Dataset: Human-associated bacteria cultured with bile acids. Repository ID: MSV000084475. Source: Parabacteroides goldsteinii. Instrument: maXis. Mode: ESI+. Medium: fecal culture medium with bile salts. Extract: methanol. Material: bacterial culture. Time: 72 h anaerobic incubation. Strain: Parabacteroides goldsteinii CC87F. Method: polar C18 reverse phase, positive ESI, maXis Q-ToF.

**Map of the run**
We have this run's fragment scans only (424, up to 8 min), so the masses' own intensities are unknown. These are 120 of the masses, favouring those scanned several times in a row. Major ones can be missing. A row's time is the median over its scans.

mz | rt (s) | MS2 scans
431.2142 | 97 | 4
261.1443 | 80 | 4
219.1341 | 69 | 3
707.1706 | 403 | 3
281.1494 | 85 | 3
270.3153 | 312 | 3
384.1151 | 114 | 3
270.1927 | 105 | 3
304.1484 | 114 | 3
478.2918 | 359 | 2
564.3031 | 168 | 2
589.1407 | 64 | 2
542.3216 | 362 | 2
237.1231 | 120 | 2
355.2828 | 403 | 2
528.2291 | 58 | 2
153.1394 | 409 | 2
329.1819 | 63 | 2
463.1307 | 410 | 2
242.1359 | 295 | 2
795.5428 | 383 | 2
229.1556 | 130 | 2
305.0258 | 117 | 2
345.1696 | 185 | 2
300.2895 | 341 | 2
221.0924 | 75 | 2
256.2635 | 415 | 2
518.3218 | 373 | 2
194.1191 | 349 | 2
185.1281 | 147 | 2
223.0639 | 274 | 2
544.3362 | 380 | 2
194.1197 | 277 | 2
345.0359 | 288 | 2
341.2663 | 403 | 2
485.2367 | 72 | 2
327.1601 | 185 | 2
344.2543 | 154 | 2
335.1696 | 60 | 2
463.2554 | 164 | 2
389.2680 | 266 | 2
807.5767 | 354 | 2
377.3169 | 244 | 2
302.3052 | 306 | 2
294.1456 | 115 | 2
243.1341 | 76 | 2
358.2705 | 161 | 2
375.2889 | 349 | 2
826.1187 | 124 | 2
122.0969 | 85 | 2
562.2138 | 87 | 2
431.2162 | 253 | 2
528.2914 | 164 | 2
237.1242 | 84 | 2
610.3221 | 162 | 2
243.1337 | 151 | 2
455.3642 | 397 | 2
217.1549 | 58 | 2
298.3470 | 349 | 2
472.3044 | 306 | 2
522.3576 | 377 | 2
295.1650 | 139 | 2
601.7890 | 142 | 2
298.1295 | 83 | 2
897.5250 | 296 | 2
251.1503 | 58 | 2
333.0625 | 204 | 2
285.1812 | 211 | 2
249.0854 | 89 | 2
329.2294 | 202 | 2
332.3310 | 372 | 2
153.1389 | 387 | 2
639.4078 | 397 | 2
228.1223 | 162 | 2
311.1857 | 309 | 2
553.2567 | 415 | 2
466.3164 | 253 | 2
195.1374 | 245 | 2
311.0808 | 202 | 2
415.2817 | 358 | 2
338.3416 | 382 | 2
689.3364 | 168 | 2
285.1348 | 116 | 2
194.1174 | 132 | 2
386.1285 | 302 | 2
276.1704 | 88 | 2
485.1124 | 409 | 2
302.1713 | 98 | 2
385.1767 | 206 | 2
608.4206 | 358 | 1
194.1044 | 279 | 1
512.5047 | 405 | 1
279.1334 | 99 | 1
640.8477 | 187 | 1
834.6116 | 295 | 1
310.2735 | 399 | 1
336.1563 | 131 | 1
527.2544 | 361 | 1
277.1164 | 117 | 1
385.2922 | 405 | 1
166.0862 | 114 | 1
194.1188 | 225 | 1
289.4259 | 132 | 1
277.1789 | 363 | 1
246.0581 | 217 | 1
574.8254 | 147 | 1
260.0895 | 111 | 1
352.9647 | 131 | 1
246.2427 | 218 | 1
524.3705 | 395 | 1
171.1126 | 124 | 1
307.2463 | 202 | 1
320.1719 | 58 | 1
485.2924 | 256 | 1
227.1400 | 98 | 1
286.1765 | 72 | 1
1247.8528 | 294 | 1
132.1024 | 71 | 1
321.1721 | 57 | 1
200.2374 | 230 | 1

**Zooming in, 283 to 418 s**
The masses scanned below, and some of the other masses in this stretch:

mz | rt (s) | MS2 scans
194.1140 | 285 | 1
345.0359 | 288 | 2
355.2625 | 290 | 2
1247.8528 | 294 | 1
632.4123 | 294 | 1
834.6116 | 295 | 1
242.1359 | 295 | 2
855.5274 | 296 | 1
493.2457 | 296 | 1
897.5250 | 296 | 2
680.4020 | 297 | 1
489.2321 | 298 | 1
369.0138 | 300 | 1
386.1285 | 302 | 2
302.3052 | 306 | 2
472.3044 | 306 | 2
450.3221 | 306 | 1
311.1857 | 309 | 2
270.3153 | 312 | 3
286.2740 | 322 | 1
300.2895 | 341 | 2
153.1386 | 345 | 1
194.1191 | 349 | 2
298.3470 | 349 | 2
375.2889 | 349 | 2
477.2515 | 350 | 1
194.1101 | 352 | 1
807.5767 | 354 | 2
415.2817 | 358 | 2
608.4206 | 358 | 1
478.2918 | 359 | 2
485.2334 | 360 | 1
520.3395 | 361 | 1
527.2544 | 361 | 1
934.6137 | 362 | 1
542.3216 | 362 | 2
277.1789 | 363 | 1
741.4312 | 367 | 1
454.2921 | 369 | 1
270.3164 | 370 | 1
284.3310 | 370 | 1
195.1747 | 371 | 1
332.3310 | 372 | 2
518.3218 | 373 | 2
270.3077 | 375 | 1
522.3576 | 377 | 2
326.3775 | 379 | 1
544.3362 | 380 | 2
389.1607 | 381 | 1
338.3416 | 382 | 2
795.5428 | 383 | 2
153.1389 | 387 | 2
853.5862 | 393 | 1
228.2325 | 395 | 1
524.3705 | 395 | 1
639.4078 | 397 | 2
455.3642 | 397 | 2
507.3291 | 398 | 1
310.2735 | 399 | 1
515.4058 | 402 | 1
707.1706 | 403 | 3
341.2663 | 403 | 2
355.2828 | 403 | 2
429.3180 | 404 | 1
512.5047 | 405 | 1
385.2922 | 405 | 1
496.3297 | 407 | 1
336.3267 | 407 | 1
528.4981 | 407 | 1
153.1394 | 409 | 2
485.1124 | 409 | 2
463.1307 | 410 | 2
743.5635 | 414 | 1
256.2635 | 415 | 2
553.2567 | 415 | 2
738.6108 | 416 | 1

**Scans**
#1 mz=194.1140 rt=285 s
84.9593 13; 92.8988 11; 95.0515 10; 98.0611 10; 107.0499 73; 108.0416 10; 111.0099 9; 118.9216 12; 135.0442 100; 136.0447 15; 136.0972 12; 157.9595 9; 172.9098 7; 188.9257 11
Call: Small ions: 136.0972 C5H14NO3+. Formula: undetermined. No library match.

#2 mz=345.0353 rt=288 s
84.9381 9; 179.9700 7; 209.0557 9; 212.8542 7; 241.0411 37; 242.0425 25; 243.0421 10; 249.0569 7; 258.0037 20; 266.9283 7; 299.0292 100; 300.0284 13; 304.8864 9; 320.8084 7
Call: Ion formula probably C16H13N2O3S2+. A better scan would help confirm this.
Possible structures for C16H12N2O3S2 [M+H]+ (probability):
  O=C(O)C1CSC(C2=NC3=CC(C=c4cc(O)ccc4=C3)S2)=N1, p=11%
  O=C(O)C1CCc2sc3[nH]c(=S)n(-c4ccccc4)c(=O)c3c21, p=6%
  not listed, p=83%
Annotated peaks:
  258.0037 C13H8NOS2+ (C3H5NO2 lost)
  299.0292 C15H11N2OS2+ (CH2O2 lost)

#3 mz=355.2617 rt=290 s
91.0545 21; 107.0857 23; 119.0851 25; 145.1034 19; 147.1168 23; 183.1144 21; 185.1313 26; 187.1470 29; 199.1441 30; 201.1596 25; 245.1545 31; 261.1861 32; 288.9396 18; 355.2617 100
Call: Ion formula probably C24H35O2+.

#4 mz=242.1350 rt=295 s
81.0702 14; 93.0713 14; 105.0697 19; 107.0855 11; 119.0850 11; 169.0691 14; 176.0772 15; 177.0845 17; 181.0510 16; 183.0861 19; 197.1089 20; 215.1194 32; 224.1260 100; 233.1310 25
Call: Formula: undetermined. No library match.

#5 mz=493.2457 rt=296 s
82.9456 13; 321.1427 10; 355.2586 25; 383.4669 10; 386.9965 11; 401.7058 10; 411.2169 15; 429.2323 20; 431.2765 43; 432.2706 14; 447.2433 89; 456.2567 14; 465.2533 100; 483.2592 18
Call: Ion formula probably C27H33N4O5+. A better scan would help confirm this.

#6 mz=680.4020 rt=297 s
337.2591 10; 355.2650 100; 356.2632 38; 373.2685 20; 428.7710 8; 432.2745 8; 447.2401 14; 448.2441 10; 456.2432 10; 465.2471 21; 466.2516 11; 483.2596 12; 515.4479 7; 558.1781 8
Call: Ion formula probably C36H58NO11+. A better scan would help confirm this.
Annotated peaks:
  337.2591 C17H37O6+
  355.2650 C24H35O2+
  432.2745 C25H38NO5+
  447.2401 C25H35O7+
  456.2432 C19H38NO11+
  465.2471 C25H37O8+
  483.2596 C25H39O9+

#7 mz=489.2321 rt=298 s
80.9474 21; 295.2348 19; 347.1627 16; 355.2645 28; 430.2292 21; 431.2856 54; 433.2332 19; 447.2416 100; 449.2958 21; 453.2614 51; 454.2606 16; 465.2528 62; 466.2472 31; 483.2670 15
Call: Formula: undetermined. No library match.

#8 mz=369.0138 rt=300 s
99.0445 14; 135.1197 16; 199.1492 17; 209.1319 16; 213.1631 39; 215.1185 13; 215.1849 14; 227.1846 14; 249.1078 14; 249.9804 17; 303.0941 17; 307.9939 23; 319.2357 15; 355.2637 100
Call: Small ions: 99.0445 C5H7O2+. Formula: undetermined. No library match.

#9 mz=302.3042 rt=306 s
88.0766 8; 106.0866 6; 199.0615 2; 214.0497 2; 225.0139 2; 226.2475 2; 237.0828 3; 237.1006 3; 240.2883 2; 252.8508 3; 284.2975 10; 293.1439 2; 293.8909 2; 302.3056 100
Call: Ion formula probably C18H40NO2+.

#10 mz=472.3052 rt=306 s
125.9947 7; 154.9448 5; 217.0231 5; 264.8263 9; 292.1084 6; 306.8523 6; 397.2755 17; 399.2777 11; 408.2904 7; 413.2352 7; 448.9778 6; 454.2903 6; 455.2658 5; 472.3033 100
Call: Composition C26H43NNaO5+; not identified further. A better scan would help confirm this.

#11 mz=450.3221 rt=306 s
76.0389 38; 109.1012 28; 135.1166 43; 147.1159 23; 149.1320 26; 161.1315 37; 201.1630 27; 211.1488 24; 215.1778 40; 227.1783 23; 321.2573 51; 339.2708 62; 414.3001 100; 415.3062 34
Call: [M+H]+ of C26H43NO5: Glycoursodeoxycholic acid, CC(CCC(=O)NCC(=O)O)C1CCC2C3C(O)CC4CC(O)CCC4(C)C3CCC12C, or an isomer much like it. Likely class: Steroids and steroid derivatives.
Possible structures for C26H43NO5 [M+H]+ (probability):
  Glycoursodeoxycholic acid, CC(CCC(=O)NCC(=O)O)C1CCC2C3C(O)CC4CC(O)CCC4(C)C3CCC12C, p=35%
  glycodeoxycholic acid, CC(CCC(=O)NCC(=O)O)C1CCC2C3CCC4CC(O)CCC4(C)C3CC(O)C12C, p=10%
  Glycohyodeoxycholic acid, CC(CCC(=O)NCC(=O)O)C1CCC2C3CC(O)C4CC(O)CCC4(C)C3CCC12C, p=5%
  not listed, p=50%
Annotated peaks:
  76.0389 C2H6NO2+
  109.1012 C8H13+
  135.1166 C10H15+
  147.1159 C11H15+
  149.1320 C11H17+
  161.1315 C12H17+
  201.1630 C15H21+
  211.1488 C16H19+
  215.1778 C16H23+
  227.1783 C17H23+
  321.2573 C24H33+
  414.3001 C26H40NO3+ (2 H2O lost)

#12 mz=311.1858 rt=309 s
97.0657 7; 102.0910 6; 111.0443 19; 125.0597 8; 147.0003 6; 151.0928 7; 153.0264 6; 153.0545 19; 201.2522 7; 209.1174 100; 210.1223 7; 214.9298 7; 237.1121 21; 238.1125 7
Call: Ion formula probably C17H27O5+.
Annotated peaks:
  97.0657 C6H9O+
  111.0443 C6H7O2+
  125.0597 C7H9O2+
  153.0545 C8H9O3+
  209.1174 C12H17O3+
  237.1121 C13H17O4+ (C4H10O lost)

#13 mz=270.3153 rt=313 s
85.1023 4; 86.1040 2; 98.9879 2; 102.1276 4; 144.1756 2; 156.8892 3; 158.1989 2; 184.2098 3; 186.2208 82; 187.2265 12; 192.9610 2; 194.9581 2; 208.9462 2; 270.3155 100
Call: Composition C18H40N+; not identified further. Likely class: Organonitrogen compounds. A better scan would help confirm this.
Annotated peaks:
  102.1276 C6H16N+
  186.2208 C12H28N+ (C6H12 lost)
  270.3155 precursor

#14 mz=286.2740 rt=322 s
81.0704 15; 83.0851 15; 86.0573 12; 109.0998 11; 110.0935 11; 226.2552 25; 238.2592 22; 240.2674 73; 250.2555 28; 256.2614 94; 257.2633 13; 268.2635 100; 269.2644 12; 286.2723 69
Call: Composition C17H36NO2+; not identified further. A better scan would help confirm this.

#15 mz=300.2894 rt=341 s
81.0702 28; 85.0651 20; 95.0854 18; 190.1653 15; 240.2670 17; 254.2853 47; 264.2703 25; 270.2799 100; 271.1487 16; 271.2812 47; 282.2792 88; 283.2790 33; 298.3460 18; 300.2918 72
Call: Precursor loses H2O to 282.2792, CH2O to 270.2799, C2H4O2 to 240.2670. Candidate ion formulas, none certain: C18H38NO2+ 0.84. Top candidate: [M+H]+ of C18H37NO2. If C18H38NO2+: assigned product ions: 282.2792 C18H36NO+, 270.2799 C17H36NO+, 254.2853 C17H36N+, 240.2670 C16H34N+, 95.0854 C7H11+, 85.0651 C5H9O+, 81.0702 C6H9+. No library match.

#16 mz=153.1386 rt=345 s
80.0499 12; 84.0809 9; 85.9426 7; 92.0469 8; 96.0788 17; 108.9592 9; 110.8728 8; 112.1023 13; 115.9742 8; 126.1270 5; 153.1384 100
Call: Ion formula probably C9H17N2+.

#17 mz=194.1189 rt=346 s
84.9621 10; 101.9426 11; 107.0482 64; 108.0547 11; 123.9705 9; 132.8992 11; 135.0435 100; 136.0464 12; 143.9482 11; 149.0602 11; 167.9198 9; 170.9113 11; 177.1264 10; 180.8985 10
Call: Composition C11H16NO2+; not identified further. A better scan would help confirm this.
Possible structures (probability):
  (4-carboxyphenyl)methyl-trimethylazanium, C[N+](C)(C)Cc1ccc(C(=O)O)cc1 as [M]+, p=13%
  2-phenyl-2-(trimethylazaniumyl)acetate, C[N+](C)(C)C(C(=O)[O-])c1ccccc1 as [M+H]+, p=3%
  C[N+](C)(C)CC(=O)c1ccc(O)cc1 as [M]+ (in silico), p=3%
  not listed, p=81%
Annotated peaks:
  107.0482 C7H7O+ (C4H9NO lost)
  135.0435 C8H7O2+ (C3H9N lost)
  149.0602 C9H9O2+ (C2H7N lost)

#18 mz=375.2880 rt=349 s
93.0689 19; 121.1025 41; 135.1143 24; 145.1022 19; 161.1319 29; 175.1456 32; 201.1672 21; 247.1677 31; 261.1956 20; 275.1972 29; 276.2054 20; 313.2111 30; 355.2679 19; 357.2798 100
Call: Composition C24H39O3+; not identified further. Some main peaks are unassigned, so the spectrum may be mixed.

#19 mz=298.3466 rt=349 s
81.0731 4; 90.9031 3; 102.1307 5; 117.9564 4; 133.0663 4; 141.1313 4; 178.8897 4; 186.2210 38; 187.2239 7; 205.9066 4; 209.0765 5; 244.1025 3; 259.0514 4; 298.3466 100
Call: Ion formula probably C20H44N+. Likely class: Organonitrogen compounds.
Annotated peaks:
  186.2210 C12H28N+
  298.3466 precursor

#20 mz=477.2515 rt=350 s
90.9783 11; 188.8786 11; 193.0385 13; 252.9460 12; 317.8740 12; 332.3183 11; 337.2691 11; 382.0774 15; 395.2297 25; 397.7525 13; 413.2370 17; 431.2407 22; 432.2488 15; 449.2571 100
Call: Precursor loses CO to 449.2571, CH2O2 + H2O to 413.2370. Formula: undetermined. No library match.

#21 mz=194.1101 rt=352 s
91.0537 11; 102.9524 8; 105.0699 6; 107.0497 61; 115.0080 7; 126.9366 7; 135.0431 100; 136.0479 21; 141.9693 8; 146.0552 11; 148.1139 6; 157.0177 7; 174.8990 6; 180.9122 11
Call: Formula: undetermined. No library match.

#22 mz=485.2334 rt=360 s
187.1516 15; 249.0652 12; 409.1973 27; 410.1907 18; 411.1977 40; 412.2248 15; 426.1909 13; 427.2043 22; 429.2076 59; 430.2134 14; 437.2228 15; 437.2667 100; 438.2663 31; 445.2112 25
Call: Ion formula probably C26H35FNaO6+. A better scan would help confirm this. Some main peaks are unassigned, so the spectrum may be mixed.

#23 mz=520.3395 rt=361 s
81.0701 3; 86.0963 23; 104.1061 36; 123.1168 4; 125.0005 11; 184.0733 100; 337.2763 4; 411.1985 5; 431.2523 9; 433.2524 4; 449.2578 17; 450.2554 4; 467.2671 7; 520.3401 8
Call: Lipid: LPC 18:2 (C26H50NO7P, [M+H]+).
Annotated peaks:
  86.0963 C5H12N+
  104.1061 C5H14NO+
  125.0005 C2H6O4P+
  184.0733 C5H15NO4P+
  520.3401 precursor

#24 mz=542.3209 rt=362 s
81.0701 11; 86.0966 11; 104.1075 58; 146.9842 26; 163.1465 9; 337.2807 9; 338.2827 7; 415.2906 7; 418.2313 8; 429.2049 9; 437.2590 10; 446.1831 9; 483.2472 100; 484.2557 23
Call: Comes out with scan 23, and the two masses fit one molecule, C26H50NO7P, as [M+H]+ there and [M+Na]+ here. Tentatively the lipid LPC 18:2 (C26H50NO7P, [M+Na]+).
Annotated peaks:
  81.0701 C6H9+
  86.0966 C5H12N+
  104.1075 C5H14NO+
  146.9842 C4H4O4P+
  418.2313 C18H38NNaO6P+
  483.2472 C23H41NaO7P+ (C3H9N lost)

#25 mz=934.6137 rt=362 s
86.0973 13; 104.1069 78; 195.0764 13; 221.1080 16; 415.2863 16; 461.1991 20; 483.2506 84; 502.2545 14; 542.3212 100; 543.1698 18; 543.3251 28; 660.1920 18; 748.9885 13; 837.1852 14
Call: Ion formula probably C50H90NNaO11P+. Another ion of the same compound would help confirm this.
Annotated peaks:
  86.0973 C5H12N+
  104.1069 C5H14NO+

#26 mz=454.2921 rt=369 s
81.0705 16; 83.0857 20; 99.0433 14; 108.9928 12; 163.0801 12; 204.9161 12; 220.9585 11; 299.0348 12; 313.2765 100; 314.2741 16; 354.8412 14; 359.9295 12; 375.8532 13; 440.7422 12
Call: Ion formula probably C21H45NO7P+.

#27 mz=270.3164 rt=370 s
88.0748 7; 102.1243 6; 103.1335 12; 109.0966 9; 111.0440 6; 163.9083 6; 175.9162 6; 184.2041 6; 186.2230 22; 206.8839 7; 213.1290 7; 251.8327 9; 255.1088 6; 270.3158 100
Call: Ion formula probably C18H40N+.

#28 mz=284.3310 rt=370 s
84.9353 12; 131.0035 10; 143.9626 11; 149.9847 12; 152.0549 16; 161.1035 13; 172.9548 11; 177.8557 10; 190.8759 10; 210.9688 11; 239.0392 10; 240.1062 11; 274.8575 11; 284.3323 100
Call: Ion formula probably C19H42N+. A better scan would help confirm this. Some main peaks are unassigned, so the spectrum may be mixed.

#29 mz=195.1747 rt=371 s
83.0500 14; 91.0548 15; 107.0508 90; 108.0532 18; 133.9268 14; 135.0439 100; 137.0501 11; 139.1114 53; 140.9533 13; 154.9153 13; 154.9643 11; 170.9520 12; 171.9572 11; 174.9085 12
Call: Ion formula probably C13H23O+. Some main peaks are unassigned, so the spectrum may be mixed.

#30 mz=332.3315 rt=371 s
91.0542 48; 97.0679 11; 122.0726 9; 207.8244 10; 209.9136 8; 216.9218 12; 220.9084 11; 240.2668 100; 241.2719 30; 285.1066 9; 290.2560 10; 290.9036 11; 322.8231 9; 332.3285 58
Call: [M]+ of C23H42N; a weak lead is Benzyl-dimethyl-tetradecylammonium, CCCCCCCCCCCCCC[N+](C)(C)Cc1ccccc1 or something close to it. Likely class: Benzene and substituted derivatives.
Annotated peaks:
  91.0542 C7H7+
  240.2668 C16H34N+ (C7H8 lost)
  332.3285 precursor

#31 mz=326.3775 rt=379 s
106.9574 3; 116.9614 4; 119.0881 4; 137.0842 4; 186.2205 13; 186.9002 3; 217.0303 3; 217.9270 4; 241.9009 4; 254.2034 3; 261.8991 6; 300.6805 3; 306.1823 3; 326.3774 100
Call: [M]+ of C22H48N; a weak lead is Didecyl-dimethylammonium, CCCCCCCCCC[N+](C)(C)CCCCCCCCCC or something close to it.

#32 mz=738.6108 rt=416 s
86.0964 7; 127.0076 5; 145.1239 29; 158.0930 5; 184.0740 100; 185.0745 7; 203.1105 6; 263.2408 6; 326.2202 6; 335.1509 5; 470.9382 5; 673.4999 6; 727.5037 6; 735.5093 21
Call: Tentatively the lipid SM 34:0;O3 (C39H81N2O7P, [M+NH4]+).
Annotated peaks:
  86.0964 C5H12N+
  158.0930 C6H12N3O2+
  184.0740 C5H15NO4P+

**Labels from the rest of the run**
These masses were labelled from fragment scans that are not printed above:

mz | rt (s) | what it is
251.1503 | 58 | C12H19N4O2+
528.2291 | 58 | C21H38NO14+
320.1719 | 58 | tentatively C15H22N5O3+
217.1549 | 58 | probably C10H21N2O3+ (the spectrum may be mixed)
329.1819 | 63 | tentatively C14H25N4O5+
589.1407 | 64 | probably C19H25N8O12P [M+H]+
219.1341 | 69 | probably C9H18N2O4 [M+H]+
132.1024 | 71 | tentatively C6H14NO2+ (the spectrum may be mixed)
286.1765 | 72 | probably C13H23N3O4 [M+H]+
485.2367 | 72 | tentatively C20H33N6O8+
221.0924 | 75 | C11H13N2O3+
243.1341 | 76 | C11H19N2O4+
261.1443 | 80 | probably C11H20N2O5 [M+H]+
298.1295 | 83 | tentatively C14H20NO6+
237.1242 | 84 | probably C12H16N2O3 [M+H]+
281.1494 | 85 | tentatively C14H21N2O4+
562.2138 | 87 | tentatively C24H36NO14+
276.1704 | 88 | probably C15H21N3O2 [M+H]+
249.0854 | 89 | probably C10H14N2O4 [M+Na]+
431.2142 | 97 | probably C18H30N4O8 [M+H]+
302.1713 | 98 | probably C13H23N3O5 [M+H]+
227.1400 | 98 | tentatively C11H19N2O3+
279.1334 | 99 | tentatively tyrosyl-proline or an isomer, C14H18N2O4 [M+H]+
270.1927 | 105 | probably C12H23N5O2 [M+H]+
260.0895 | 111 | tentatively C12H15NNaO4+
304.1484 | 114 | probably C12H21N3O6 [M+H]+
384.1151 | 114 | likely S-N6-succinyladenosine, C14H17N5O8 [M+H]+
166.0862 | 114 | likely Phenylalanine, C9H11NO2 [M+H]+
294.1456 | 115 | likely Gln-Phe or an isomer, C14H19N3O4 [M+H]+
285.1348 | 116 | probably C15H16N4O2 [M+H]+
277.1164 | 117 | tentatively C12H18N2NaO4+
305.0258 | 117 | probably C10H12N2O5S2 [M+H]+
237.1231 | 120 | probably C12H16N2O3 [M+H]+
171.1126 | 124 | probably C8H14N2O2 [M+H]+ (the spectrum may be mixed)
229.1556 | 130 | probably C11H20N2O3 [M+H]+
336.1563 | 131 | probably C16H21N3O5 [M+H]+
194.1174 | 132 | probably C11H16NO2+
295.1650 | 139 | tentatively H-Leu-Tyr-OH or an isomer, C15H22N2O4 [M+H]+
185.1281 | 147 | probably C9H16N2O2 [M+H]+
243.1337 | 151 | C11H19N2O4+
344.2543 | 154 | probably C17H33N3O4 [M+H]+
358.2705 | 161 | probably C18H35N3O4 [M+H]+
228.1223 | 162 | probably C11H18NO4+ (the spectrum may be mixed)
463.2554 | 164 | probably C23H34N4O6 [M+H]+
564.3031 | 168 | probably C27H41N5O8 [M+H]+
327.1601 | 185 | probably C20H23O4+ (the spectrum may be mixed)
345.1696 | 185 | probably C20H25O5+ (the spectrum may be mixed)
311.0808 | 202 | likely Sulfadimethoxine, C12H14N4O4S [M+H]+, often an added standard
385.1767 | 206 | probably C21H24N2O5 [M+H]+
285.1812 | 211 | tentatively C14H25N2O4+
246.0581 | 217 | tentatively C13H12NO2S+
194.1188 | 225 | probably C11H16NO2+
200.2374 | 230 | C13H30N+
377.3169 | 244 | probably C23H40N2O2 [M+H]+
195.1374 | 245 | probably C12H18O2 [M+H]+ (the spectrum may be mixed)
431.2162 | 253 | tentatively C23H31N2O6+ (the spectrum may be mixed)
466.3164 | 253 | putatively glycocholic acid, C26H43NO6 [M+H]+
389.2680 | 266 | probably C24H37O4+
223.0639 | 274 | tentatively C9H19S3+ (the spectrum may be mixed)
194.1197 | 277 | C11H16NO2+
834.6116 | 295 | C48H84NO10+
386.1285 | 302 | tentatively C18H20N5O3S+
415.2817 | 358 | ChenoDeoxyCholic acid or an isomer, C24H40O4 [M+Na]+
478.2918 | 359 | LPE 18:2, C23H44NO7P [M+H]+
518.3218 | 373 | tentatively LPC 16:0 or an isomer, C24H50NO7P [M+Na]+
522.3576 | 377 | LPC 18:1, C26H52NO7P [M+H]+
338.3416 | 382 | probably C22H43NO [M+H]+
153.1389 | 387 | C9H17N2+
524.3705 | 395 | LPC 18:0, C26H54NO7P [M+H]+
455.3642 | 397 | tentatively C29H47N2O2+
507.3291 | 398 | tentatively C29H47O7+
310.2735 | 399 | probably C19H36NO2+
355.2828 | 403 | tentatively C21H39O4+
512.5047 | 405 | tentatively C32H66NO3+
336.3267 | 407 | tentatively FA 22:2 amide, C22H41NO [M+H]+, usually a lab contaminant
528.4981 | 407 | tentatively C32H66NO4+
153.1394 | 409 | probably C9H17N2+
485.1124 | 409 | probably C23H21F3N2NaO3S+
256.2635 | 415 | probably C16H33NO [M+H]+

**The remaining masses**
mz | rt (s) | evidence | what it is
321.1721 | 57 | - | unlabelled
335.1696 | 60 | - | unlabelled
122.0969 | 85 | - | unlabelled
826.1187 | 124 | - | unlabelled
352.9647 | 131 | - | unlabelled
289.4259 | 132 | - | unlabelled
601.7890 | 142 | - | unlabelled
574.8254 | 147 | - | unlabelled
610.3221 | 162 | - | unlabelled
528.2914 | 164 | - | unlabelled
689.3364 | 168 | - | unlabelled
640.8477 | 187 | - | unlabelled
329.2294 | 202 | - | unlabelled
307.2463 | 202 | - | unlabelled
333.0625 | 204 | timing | probably [M+Na]+ of the molecule that gives 311.0808 (likely Sulfadimethoxine), often an added standard
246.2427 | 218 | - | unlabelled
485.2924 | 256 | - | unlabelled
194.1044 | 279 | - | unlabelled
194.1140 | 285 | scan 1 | unlabelled
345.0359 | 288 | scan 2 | tentatively C16H13N2O3S2+
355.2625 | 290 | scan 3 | tentatively C24H35O2+
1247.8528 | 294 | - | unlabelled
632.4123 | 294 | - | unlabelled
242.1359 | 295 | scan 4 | unlabelled
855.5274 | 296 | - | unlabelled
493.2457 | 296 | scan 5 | tentatively C27H33N4O5+
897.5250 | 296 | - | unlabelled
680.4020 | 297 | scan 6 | tentatively C36H58NO11+
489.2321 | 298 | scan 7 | unlabelled
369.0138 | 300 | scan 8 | unlabelled
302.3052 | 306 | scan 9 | tentatively C18H40NO2+
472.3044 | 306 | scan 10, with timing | probably [M+Na]+ of the molecule that gives 450.3221 (Glycoursodeoxycholic acid or an isomer)
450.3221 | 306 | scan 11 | Glycoursodeoxycholic acid or an isomer, C26H43NO5 [M+H]+
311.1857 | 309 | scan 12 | tentatively C17H27O5+
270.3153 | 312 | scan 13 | probably C18H40N+
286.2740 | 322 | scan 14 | probably C17H36NO2+
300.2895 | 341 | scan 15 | unlabelled
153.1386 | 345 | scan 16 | tentatively C9H17N2+
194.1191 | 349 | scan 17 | probably C11H16NO2+
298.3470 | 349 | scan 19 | tentatively C20H44N+
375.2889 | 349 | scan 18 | probably C24H39O3+ (the spectrum may be mixed)
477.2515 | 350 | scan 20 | unlabelled
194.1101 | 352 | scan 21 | unlabelled
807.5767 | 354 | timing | probably [2M+Na]+ of the molecule that gives 415.2817 (ChenoDeoxyCholic acid or an isomer)
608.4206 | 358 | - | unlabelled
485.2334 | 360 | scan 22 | tentatively C26H35FNaO6+ (the spectrum may be mixed)
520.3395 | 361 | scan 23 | LPC 18:2, C26H50NO7P [M+H]+
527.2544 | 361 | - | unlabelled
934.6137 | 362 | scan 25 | tentatively C50H90NNaO11P+
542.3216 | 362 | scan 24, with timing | probably [M+Na]+ of the molecule that gives 520.3395 (LPC 18:2)
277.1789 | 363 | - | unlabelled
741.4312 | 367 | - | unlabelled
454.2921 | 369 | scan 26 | tentatively C21H45NO7P+
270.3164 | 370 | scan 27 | tentatively C18H40N+
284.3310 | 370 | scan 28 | tentatively C19H42N+ (the spectrum may be mixed)
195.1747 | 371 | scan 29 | tentatively C13H23O+ (the spectrum may be mixed)
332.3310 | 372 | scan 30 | tentatively Benzyl-dimethyl-tetradecylammonium or an isomer, C23H42N [M]+, usually a lab contaminant
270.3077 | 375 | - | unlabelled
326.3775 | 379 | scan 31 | tentatively Didecyl-dimethylammonium or an isomer, C22H48N [M]+, usually a lab contaminant
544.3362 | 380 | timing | probably [M+Na]+ of the molecule that gives 522.3576 (LPC 18:1)
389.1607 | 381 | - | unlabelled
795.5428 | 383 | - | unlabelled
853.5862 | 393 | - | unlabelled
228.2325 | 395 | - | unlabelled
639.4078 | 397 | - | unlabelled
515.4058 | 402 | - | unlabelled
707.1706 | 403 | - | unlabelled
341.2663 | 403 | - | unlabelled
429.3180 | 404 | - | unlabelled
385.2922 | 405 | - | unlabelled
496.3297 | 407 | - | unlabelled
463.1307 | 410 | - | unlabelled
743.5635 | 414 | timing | probably [M+Na]+ of the molecule that gives 738.6108 (tentatively SM 34:0;O3)
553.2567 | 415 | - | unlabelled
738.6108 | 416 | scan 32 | tentatively SM 34:0;O3, C39H81N2O7P [M+NH4]+

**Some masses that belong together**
- At 202 s, 2 masses probably come from one molecule, likely Sulfadimethoxine (C12H14N4O4S), often an added standard: 311.0808 [M+H]+ and 333.0625 [M+Na]+.
- At 306 s, 2 masses probably come from one molecule, Glycoursodeoxycholic acid or an isomer (C26H43NO5): 450.3221 [M+H]+ and 472.3044 [M+Na]+.
- At 358 s, 2 masses probably come from one molecule, ChenoDeoxyCholic acid or an isomer (C24H40O4): 415.2817 [M+Na]+ and 807.5767 [2M+Na]+.
- At 361 s, 2 masses probably come from one molecule, LPC 18:2 (C26H50NO7P): 520.3395 [M+H]+ and 542.3216 [M+Na]+.
- At 377 s, 2 masses probably come from one molecule, LPC 18:1 (C26H52NO7P): 522.3576 [M+H]+ and 544.3362 [M+Na]+.
- At 416 s, 2 masses probably come from one molecule, tentatively SM 34:0;O3 (C39H81N2O7P): 738.6108 [M+NH4]+ and 743.5635 [M+Na]+.